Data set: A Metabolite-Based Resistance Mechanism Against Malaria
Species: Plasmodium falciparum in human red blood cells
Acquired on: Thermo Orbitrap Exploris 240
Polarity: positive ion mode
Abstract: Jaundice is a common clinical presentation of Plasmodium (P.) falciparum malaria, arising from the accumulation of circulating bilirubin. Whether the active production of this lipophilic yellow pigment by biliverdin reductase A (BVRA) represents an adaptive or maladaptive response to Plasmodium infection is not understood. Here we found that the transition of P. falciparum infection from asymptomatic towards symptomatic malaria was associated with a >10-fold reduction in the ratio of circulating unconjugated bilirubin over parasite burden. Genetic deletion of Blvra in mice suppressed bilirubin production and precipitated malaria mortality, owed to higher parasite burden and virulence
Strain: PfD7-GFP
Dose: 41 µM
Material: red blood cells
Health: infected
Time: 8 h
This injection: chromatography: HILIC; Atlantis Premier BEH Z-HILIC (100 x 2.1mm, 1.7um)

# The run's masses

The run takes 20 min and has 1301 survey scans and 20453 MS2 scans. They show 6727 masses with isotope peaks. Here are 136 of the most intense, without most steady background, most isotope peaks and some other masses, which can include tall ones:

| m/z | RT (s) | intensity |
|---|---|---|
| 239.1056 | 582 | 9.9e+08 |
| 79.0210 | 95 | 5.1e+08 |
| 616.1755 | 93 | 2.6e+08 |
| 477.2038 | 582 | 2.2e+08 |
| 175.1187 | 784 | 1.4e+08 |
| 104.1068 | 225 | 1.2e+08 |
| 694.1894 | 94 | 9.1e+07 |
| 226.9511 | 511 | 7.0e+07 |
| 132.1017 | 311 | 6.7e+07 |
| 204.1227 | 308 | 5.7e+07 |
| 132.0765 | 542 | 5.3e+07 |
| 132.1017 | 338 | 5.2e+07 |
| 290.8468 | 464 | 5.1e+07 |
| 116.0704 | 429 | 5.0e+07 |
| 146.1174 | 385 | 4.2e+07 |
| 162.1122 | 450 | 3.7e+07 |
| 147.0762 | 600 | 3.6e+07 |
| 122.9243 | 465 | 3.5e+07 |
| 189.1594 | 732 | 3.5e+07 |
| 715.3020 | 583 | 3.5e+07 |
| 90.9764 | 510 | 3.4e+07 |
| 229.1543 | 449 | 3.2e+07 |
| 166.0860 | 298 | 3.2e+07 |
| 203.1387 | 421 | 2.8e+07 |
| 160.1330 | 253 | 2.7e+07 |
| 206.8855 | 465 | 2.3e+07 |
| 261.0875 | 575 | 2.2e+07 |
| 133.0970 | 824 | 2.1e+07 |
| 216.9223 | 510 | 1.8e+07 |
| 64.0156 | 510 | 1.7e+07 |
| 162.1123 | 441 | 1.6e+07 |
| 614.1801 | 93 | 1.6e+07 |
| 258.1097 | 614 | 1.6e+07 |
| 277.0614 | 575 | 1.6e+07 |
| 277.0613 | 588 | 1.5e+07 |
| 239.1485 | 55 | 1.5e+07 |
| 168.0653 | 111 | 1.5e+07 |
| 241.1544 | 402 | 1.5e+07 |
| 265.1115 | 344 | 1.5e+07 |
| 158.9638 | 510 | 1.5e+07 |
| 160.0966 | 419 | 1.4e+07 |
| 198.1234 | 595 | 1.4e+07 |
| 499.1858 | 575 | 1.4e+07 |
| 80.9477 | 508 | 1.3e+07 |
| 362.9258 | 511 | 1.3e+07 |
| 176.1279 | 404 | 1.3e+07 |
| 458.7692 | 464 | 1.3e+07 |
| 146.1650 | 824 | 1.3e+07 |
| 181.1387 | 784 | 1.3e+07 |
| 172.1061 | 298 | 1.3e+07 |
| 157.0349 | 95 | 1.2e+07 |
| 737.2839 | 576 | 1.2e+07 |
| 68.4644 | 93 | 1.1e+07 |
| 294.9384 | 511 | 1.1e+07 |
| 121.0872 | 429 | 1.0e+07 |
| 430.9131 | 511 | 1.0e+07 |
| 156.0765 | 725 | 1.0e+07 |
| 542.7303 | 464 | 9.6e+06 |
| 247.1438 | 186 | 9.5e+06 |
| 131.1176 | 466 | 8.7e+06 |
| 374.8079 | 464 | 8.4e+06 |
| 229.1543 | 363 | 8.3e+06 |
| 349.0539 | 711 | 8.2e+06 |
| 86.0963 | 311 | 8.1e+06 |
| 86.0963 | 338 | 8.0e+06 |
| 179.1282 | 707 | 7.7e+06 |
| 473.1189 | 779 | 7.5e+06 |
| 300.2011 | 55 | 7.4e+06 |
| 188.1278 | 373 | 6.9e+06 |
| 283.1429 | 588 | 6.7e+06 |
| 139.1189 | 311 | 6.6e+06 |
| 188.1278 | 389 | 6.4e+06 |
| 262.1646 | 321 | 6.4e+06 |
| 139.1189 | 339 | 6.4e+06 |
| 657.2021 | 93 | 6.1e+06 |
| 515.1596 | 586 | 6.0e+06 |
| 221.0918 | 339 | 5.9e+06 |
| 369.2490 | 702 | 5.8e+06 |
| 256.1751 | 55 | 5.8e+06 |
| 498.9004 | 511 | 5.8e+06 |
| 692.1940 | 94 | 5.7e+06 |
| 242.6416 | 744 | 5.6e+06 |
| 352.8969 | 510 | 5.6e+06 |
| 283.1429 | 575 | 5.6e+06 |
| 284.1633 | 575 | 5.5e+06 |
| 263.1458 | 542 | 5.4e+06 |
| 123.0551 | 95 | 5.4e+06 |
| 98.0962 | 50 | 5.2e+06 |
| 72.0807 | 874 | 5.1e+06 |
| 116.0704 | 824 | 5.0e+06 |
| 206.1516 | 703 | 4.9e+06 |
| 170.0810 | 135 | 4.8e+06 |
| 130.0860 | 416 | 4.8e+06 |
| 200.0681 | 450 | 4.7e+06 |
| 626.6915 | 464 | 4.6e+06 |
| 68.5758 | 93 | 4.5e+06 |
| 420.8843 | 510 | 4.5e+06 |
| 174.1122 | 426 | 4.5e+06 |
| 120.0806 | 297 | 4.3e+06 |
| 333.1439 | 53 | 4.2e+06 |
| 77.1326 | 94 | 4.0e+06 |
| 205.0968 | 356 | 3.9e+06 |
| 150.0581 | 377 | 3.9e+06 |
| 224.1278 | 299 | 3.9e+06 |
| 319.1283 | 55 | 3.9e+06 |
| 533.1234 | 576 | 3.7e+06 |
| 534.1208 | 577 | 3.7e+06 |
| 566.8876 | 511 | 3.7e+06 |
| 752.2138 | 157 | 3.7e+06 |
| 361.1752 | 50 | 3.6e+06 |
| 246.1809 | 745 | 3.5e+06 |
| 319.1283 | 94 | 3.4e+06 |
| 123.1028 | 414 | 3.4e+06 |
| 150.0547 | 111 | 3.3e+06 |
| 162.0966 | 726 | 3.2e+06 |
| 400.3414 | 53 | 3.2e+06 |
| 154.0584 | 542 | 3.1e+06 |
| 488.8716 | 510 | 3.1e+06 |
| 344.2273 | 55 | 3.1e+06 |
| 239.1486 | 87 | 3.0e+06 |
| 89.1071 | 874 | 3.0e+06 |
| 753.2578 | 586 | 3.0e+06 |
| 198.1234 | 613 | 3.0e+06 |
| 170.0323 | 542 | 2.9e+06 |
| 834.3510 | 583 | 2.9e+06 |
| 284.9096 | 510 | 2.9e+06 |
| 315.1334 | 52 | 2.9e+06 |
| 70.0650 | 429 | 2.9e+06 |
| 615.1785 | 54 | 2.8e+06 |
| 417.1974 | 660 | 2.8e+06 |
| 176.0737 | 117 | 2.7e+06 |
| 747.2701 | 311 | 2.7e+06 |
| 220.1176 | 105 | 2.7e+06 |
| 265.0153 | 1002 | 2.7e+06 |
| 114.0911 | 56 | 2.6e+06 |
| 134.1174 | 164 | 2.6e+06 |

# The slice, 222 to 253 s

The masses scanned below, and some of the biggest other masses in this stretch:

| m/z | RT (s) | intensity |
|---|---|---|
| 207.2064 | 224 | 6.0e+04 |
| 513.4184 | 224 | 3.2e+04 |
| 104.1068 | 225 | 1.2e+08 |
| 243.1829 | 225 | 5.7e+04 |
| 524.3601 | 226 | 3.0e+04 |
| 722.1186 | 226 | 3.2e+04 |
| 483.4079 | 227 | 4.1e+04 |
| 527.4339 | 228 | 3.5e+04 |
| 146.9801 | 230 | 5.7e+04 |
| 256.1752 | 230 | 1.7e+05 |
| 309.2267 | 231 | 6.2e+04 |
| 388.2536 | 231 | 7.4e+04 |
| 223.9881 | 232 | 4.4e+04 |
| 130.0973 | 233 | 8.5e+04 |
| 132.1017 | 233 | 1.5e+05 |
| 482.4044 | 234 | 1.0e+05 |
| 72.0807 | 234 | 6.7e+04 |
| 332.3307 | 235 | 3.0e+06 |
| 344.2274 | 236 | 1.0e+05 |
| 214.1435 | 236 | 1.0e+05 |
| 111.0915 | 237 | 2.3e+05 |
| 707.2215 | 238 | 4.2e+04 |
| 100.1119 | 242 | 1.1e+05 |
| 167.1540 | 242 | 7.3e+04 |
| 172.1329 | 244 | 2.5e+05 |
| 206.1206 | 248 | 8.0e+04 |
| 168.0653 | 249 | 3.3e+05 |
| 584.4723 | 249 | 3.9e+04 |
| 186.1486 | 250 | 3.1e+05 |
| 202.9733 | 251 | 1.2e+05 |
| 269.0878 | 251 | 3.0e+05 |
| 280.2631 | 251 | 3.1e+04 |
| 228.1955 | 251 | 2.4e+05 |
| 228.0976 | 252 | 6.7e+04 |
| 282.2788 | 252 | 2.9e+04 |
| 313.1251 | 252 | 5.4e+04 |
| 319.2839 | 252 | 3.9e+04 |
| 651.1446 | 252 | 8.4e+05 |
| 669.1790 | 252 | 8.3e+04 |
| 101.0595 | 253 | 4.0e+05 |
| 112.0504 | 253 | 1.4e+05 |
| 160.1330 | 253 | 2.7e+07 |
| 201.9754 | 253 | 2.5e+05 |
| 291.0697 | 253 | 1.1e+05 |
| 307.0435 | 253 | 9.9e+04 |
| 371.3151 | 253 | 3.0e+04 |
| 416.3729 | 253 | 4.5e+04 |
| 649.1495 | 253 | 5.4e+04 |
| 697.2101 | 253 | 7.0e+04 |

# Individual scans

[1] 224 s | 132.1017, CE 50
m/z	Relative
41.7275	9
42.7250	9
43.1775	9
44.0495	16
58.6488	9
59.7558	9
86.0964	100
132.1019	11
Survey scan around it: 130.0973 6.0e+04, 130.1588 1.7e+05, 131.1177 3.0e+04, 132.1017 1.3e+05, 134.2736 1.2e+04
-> Ion C6H14NO2+, likely [M+H]+ of C6H13NO2; structure open. Likely class: Carboxylic acids and derivatives.
Peak formulas, by exact mass:
- 132.1019 C6H14NO2+ (precursor)
- 86.0964 C5H12N+ (CH2O2 lost)
- 44.0495 C2H6N+ (C4H8O2 lost)
Candidates for C6H13NO2 [M+H]+, with the chance of each:
- 0.38 Leucine, CC(C)CC(N)C(=O)O
- 0.62 none of these

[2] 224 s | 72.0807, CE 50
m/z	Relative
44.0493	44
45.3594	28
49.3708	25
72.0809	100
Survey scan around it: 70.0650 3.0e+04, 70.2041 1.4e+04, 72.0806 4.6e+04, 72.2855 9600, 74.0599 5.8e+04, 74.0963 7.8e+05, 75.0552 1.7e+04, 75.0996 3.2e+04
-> Composition C4H10N+; not identified further. This scan alone may not settle the call.

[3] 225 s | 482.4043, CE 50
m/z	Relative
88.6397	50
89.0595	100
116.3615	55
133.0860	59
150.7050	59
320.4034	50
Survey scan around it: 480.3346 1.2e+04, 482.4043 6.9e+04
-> Ion C25H56NO7+, likely [M+NH4]+ of C25H52O7; structure open.

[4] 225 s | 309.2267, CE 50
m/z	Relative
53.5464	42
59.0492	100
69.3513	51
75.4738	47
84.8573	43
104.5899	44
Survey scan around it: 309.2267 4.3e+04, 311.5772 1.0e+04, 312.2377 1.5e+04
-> Tentative composition C15H33O6+. This scan alone may not settle the call. Some main peaks are unassigned, so the spectrum may be mixed.

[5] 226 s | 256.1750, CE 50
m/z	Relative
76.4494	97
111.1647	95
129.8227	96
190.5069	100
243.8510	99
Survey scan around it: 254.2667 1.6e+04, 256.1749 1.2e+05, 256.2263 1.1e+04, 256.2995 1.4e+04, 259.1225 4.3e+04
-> Tentative composition C10H26NO6+. This scan alone may not settle the call. Some main peaks are unassigned, so the spectrum may be mixed.

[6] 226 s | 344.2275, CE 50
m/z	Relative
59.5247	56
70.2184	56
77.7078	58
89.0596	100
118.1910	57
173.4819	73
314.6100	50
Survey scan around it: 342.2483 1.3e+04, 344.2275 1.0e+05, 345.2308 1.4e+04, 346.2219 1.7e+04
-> Tentative composition C14H34NO8+. This scan alone may not settle the call. Some main peaks are unassigned, so the spectrum may be mixed.

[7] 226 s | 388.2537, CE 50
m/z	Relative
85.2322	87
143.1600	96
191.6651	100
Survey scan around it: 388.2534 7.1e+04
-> Tentative composition C16H38NO9+. This scan alone may not settle the call. Some main peaks are unassigned, so the spectrum may be mixed.

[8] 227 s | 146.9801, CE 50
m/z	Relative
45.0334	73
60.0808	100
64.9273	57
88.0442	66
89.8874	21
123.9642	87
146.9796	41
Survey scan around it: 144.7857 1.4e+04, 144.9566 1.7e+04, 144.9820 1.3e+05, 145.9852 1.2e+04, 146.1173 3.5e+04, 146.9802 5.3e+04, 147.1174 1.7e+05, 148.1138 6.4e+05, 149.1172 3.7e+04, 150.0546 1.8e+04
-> Likely inorganic or metal-containing ion. This scan alone may not settle the call. The spectrum may be mixed.

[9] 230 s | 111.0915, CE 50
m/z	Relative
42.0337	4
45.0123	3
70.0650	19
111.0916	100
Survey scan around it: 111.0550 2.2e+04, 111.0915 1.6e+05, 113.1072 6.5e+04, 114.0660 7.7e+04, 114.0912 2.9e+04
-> Composition C6H11N2+; not identified further.
Peak formulas, by exact mass:
- 111.0916 C6H11N2+ (precursor)
- 70.0650 C4H8N+ (C2H3N lost)
- 42.0337 C2H4N+ (C4H7N lost)

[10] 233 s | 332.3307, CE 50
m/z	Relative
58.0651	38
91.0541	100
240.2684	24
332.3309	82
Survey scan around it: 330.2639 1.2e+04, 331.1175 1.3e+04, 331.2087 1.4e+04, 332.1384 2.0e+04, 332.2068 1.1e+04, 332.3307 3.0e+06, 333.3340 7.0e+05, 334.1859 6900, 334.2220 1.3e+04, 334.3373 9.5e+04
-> Benzyl-dimethyl-tetradecylammonium, CCCCCCCCCCCCCC[N+](C)(C)Cc1ccccc1 or a close isomer (C23H42N, [M]+). Likely class: Benzene and substituted derivatives.
Peak formulas, by exact mass:
- 332.3309 C23H42N+ (precursor)
- 240.2684 C16H34N+ (C7H8 lost)
- 91.0541 C7H7+
- 58.0651 C3H8N+

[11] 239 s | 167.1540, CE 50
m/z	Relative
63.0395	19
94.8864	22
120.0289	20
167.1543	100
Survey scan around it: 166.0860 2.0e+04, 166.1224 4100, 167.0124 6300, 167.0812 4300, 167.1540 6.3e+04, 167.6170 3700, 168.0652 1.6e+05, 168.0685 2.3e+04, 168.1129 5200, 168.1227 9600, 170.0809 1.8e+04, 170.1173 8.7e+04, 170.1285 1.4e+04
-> Tentative composition C10H19N2+.

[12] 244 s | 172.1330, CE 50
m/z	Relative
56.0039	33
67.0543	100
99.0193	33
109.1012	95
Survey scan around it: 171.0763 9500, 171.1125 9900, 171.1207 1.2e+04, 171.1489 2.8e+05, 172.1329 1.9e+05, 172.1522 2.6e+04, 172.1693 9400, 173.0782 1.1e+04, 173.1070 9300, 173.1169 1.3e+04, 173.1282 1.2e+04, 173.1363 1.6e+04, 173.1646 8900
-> Composition C9H18NO2+; not identified further.
Peak formulas, by exact mass:
- 109.1012 C8H13+ (CH5NO2 lost)
- 67.0543 C5H7+

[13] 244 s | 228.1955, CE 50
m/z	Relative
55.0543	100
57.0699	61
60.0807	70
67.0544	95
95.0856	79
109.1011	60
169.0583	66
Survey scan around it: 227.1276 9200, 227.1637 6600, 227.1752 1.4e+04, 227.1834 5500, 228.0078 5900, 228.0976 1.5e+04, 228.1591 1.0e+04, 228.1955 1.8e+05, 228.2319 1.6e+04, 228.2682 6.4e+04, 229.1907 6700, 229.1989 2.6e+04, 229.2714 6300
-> Composition C13H26NO2+; not identified further.
Peak formulas, by exact mass:
- 109.1011 C8H13+
- 95.0856 C7H11+
- 67.0544 C5H7+
- 60.0807 C3H10N+
- 57.0699 C4H9+
- 55.0543 C4H7+

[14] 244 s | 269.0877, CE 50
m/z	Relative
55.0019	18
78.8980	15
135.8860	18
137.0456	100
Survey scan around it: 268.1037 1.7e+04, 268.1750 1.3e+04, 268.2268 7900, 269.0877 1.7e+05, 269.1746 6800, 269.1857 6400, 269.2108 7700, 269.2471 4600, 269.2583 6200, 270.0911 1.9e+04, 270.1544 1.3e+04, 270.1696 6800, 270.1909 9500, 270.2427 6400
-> Composition C10H13N4O5+; not identified further.
Peak formulas, by exact mass:
- 137.0456 C5H5N4O+
Candidates for C10H12N4O5 [M+H]+, with the chance of each:
- 0.37 Inosine, O=c1nc[nH]c2c1ncn2C1OC(CO)C(O)C1O
- 0.08 Allopurinol riboside, OCC1OC(n2ncc3c(O)ncnc32)C(O)C1O
- 0.55 none of these

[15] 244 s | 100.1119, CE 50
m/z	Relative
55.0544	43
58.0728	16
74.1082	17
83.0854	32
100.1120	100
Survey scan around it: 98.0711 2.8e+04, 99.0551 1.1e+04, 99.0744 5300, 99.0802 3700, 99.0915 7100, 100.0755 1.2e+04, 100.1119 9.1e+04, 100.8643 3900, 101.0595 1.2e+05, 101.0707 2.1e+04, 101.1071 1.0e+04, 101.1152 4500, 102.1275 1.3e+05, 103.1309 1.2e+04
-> Composition C6H14N+; not identified further. Likely class: Organonitrogen compounds.
Peak formulas, by exact mass:
- 100.1120 C6H14N+ (precursor)
- 83.0854 C6H11+ (NH3 lost)
- 55.0544 C4H7+ (C2H7N lost)

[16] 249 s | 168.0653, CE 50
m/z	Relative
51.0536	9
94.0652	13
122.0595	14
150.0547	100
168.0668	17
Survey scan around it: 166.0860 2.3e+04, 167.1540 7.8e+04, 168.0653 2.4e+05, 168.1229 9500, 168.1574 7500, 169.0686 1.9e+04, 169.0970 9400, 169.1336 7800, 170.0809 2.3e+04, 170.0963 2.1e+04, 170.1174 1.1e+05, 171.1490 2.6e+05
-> Ion C8H10NO3+, likely [M+H]+ of C8H9NO3; structure open.
Peak formulas, by exact mass:
- 168.0668 C8H10NO3+ (precursor)
- 150.0547 C8H8NO2+ (H2O lost)
- 122.0595 C7H8NO+ (CH2O2 lost)
- 94.0652 C6H8N+ (C2H2O3 lost)
Candidates for C8H9NO3 [M+H]+, with the chance of each:
- 0.07 Pyridoxal, Cc1ncc(CO)c(C=O)c1O
- 0.04 4-Methyl-3-hydroxyanthranilic acid, Cc1ccc(C(=O)O)c(N)c1O
- 0.89 none of these

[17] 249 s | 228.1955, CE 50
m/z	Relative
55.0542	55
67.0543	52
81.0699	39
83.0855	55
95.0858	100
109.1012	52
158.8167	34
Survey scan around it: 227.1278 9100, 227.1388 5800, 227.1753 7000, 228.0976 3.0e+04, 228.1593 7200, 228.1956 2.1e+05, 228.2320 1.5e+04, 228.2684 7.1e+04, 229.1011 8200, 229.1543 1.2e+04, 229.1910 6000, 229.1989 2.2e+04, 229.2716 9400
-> Composition C13H26NO2+; not identified further.
Peak formulas, by exact mass:
- 109.1012 C8H13+
- 95.0858 C7H11+
- 83.0855 C6H11+
- 81.0699 C6H9+
- 67.0543 C5H7+
- 55.0542 C4H7+

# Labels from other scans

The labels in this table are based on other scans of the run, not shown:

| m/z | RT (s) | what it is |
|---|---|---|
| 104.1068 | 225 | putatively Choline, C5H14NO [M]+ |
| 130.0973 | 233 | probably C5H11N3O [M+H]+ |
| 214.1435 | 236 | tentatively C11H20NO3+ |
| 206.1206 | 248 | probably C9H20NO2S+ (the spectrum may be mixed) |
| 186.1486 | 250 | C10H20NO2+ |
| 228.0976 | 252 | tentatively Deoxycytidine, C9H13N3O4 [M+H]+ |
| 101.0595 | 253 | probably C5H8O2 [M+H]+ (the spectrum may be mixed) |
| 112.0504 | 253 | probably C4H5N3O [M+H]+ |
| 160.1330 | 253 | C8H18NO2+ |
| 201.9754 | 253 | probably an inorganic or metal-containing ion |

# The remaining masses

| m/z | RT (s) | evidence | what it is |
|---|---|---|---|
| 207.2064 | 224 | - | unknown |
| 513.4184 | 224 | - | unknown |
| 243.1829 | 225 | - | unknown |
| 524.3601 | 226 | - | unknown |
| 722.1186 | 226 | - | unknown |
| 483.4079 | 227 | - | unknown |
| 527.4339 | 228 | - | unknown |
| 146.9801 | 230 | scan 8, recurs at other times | probably an inorganic or metal-containing ion (perhaps background, or a peak's tail) |
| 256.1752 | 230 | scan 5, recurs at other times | tentatively C10H26NO6+ (the spectrum may be mixed) (perhaps background, or a peak's tail) |
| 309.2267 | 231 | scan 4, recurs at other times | tentatively C15H33O6+ (the spectrum may be mixed) (perhaps background, or a peak's tail) |
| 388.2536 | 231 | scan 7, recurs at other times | tentatively C16H38NO9+ (the spectrum may be mixed) (perhaps background, or a peak's tail) |
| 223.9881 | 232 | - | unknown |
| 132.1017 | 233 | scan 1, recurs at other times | probably C6H13NO2 [M+H]+ (perhaps background, or a peak's tail) |
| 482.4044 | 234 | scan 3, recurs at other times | probably C25H52O7 [M+NH4]+ (perhaps background, or a peak's tail) |
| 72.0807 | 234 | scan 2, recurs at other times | probably C4H10N+ (perhaps background, or a peak's tail) |
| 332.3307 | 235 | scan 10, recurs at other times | Benzyl-dimethyl-tetradecylammonium or an isomer, C23H42N [M]+, usually a lab contaminant (perhaps background, or a peak's tail) |
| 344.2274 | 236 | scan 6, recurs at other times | tentatively C14H34NO8+ (the spectrum may be mixed) (perhaps background, or a peak's tail) |
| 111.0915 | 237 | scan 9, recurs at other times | C6H11N2+ (perhaps background, or a peak's tail) |
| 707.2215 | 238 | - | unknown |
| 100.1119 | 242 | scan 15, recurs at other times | C6H14N+ (perhaps background, or a peak's tail) |
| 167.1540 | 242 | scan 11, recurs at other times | tentatively C10H19N2+ (perhaps background, or a peak's tail) |
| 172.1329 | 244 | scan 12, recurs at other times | C9H18NO2+ (perhaps background, or a peak's tail) |
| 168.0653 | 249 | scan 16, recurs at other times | probably C8H9NO3 [M+H]+ (perhaps background, or a peak's tail) |
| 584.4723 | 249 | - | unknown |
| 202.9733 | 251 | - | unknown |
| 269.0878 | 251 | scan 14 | C10H13N4O5+, which with 291.0697 and 307.0435 fits [M+H]+ of C10H12N4O5 |
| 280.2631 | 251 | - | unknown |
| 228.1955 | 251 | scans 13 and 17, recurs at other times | C13H26NO2+ (perhaps background, or a peak's tail) |
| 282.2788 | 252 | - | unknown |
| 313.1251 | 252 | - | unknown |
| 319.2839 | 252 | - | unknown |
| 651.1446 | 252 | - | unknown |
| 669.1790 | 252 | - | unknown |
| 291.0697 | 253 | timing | probably [M+Na]+ of the molecule that gives 269.0878 (C10H12N4O5) |
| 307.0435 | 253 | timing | probably [M+K]+ of the molecule that gives 269.0878 (C10H12N4O5) |
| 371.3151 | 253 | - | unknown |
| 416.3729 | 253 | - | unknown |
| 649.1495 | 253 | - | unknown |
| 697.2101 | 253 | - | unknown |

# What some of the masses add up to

- At 251 s, 3 masses probably come from one molecule, C10H12N4O5: 269.0878 [M+H]+, 291.0697 [M+Na]+ and 307.0435 [M+K]+.